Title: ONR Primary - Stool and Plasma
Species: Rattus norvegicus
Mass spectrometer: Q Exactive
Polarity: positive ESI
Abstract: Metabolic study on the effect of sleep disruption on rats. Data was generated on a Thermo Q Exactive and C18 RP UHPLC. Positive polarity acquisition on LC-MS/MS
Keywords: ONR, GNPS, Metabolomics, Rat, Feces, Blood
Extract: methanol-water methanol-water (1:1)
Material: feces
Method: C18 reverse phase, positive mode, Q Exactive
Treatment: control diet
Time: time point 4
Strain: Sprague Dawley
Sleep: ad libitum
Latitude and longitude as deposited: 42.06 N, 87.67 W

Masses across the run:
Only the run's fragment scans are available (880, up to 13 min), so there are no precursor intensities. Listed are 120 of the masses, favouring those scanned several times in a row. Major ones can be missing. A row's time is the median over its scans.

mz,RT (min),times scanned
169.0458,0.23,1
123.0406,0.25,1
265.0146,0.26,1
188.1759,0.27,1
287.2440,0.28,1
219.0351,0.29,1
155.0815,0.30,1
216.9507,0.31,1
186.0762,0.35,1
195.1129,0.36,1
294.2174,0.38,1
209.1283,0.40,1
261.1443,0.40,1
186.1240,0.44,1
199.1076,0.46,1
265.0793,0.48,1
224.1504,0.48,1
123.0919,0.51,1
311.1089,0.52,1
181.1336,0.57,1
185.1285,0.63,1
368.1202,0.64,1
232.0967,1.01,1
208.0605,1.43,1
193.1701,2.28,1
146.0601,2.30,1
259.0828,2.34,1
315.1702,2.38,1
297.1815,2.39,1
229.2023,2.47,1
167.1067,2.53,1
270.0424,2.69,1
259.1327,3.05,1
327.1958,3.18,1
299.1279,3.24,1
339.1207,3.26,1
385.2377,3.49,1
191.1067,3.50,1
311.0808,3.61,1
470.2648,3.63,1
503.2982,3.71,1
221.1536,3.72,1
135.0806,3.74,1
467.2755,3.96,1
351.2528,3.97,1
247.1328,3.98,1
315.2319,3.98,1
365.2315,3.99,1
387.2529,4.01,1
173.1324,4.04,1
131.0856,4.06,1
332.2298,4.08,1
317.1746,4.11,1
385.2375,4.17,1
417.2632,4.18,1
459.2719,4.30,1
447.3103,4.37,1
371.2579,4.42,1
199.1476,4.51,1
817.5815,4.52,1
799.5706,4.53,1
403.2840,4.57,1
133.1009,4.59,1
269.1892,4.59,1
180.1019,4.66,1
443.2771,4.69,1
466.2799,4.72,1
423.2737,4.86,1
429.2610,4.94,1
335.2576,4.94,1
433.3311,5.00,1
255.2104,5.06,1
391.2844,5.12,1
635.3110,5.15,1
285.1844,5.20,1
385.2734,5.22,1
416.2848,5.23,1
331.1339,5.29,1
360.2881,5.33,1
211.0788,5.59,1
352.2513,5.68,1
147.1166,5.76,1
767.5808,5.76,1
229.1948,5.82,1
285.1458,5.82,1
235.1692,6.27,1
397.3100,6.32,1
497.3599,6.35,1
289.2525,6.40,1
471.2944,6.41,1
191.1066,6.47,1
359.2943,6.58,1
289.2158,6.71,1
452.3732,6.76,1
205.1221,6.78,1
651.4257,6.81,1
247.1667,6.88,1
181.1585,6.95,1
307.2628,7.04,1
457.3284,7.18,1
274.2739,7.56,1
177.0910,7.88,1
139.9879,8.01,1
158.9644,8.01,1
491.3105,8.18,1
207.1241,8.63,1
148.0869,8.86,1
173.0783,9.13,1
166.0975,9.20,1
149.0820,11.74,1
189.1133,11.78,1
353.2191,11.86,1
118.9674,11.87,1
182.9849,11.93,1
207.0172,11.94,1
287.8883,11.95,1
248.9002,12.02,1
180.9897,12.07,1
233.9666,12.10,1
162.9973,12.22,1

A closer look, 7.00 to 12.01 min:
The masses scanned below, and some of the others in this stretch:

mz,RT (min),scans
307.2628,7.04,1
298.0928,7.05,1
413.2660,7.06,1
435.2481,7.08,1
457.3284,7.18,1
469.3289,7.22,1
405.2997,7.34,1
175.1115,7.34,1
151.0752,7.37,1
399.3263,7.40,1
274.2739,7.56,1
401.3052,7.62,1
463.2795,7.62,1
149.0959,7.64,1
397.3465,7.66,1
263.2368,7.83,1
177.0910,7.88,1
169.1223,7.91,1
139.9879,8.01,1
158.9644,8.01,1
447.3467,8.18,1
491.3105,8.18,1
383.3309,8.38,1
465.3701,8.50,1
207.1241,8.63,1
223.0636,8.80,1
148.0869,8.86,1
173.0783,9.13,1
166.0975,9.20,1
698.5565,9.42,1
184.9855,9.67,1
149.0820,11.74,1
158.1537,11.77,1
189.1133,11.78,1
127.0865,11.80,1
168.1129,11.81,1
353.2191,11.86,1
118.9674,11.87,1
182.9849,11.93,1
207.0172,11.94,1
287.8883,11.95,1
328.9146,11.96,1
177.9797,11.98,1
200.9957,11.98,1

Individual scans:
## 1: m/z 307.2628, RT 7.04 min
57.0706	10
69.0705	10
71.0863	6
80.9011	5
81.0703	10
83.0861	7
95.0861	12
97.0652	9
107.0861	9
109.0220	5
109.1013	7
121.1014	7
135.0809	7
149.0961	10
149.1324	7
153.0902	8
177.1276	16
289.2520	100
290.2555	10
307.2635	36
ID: Losses from the precursor: H2O to 289.2520. Assigned ions: 289.2520 C20H33O+, 177.1276 C12H17O+, 95.0861 C7H11+, 69.0705 C5H9+. C20H35O2+; most likely C20H34O2 as [M+H]+. No structure assigned.

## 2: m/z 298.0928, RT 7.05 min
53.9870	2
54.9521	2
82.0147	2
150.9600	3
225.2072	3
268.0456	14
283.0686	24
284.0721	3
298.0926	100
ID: Candidate ion formulas, none certain: C13H16NO7+, score 0.38. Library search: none.

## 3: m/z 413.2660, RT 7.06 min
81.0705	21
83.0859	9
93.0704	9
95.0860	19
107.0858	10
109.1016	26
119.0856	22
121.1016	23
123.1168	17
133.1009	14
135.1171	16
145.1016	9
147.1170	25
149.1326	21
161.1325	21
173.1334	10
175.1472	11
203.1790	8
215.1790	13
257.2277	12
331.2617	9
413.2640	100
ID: Small ions: 149.1326 C11H17+, 147.1170 C11H15+, 121.1016 C9H13+, 119.0856 C9H11+, 109.1016 C8H13+. Candidate ion formulas, none certain: C24H38NaO4+, score 0.13. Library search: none.

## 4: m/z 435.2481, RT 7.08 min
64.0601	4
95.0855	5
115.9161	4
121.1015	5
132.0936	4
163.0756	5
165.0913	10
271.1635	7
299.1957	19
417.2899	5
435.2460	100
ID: Small ions: 121.1015 C9H13+, 95.0855 C7H11+. Formula: undetermined. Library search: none.

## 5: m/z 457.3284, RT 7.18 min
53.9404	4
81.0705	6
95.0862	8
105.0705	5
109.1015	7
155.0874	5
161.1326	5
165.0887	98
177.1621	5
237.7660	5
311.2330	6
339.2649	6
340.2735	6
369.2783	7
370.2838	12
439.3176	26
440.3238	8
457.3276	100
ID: Losses from the precursor: H2O to 439.3176. Tentative composition C27H46NaO4+. Another ion of the same compound would help confirm this.

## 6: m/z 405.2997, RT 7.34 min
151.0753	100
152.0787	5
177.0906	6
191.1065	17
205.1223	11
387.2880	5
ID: Ion formula C25H41O4+; adduct and structure open. Likely class: Prenol lipids.

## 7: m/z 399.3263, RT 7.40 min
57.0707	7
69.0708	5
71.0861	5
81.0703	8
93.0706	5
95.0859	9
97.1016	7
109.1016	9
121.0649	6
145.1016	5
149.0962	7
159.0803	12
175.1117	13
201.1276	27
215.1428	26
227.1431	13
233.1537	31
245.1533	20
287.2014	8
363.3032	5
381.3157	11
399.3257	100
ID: Tentative composition C27H43O2+.

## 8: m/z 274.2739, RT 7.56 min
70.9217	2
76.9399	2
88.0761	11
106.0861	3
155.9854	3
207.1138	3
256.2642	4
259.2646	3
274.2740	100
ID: Losses from the precursor: H2O to 256.2642. Assigned ions: 256.2642 C16H34NO+, 106.0861 C4H12NO2+, 88.0761 C4H10NO+. Tentatively Lauryldiethanolamine, CCCCCCCCCCCCN(CCO)CCO or a related isomer (C16H35NO2, [M+H]+). Likely class: Organonitrogen compounds.

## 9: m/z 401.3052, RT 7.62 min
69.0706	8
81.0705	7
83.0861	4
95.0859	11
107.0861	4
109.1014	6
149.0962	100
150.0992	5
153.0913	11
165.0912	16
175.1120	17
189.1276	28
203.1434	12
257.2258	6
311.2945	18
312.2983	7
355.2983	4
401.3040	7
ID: Tentative composition C26H41O3+.

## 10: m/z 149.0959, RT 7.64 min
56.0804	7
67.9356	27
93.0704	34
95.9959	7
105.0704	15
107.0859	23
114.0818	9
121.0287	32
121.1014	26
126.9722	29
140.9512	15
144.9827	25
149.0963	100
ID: Losses from the precursor: CO to 121.1014, C2H2O to 107.0859. Tentative composition C10H13O+. May be an in-source fragment.

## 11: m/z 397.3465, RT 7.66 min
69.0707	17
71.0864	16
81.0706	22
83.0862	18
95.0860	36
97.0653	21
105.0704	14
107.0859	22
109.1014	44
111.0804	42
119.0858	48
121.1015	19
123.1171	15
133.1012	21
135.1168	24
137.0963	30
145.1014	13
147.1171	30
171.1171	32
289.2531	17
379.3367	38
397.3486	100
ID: Ion formula C28H45O+; adduct and structure open. Likely class: Steroids and steroid derivatives.

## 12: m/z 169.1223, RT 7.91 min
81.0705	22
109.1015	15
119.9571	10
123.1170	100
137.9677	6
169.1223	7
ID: Assigned product ions: 123.1170 C9H15+, 109.1015 C8H13+, 81.0705 C6H9+. C10H17O2+; most likely C10H16O2 as [M+H]+. No structure assigned.
Candidates for C10H16O2 [M+H]+, with the chance of each: Geranic acid, CC(C)=CCCC(C)=CC(=O)O 41% | not listed 59%

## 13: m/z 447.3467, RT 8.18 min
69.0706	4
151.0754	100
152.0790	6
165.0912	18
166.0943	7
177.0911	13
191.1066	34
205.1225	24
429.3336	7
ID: Ion formula C28H47O4+; adduct and structure open. Likely class: Prenol lipids.

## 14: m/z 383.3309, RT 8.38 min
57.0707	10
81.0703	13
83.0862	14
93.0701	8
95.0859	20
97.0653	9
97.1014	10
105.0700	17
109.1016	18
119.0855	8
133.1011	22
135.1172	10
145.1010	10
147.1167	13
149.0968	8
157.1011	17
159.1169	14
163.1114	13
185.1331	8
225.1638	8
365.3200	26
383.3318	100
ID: Ion formula C27H43O+; adduct and structure open. Likely class: Steroids and steroid derivatives.

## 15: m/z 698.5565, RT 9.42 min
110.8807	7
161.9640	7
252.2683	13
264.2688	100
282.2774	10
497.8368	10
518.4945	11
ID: Assigned ions: 518.4945 C34H64NO2+, 264.2688 C18H34N+, 252.2683 C17H34N+. [M+H]+ of HexCer 18:1;O2/16:1, C40H75NO8 (rule-based lipid annotation). Double-bond positions are not determined.

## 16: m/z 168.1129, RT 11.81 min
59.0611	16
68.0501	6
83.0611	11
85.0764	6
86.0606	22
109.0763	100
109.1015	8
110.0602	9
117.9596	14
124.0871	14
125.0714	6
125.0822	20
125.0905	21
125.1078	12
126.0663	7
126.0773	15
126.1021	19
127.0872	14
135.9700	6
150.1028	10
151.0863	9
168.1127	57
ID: Peaks explained: 109.0763 C6H9N2+, 86.0606 C4H8NO+. C8H14N3O+; most likely C8H13N3O as [M+H]+. No structure assigned.

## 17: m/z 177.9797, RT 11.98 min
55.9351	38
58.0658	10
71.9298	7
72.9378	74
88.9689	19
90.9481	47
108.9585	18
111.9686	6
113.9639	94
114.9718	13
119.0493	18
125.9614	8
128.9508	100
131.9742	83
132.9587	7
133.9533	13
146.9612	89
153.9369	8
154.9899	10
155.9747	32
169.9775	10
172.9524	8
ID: Likely inorganic or metal-containing ion.

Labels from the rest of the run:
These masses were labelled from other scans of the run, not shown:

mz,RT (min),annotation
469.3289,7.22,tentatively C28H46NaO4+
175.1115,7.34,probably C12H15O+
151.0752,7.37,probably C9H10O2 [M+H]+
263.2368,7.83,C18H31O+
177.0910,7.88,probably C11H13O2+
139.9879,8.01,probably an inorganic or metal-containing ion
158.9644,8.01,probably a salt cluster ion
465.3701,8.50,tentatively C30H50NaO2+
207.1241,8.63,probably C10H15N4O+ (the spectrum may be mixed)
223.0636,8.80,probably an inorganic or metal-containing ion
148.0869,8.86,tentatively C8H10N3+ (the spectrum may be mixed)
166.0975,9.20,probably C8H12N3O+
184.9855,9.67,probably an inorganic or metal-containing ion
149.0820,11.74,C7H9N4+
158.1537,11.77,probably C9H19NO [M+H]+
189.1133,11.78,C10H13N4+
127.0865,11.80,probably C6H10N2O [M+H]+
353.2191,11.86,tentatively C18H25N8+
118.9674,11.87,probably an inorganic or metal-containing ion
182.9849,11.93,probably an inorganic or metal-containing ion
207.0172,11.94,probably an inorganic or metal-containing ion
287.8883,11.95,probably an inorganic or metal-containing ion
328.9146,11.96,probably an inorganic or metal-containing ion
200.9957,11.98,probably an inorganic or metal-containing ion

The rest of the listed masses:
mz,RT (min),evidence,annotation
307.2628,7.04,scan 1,probably C20H34O2 [M+H]+
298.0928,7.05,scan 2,not assigned
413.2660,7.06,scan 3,not assigned
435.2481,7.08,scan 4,not assigned
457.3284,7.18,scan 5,tentatively C27H46NaO4+
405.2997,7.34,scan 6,C25H41O4+
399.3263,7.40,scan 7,tentatively C27H43O2+
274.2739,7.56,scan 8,"tentatively Lauryldiethanolamine or an isomer, C16H35NO2 [M+H]+, usually a lab contaminant"
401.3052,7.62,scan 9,tentatively C26H41O3+
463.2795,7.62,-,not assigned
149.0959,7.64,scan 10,tentatively C10H13O+
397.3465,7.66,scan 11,C28H45O+
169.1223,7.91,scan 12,probably C10H16O2 [M+H]+
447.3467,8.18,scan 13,C28H47O4+
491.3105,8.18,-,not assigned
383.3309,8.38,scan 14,C27H43O+
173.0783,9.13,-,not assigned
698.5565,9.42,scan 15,"HexCer 18:1;O2/16:1, C40H75NO8 [M+H]+"
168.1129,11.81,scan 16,probably C8H13N3O [M+H]+
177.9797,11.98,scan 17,probably an inorganic or metal-containing ion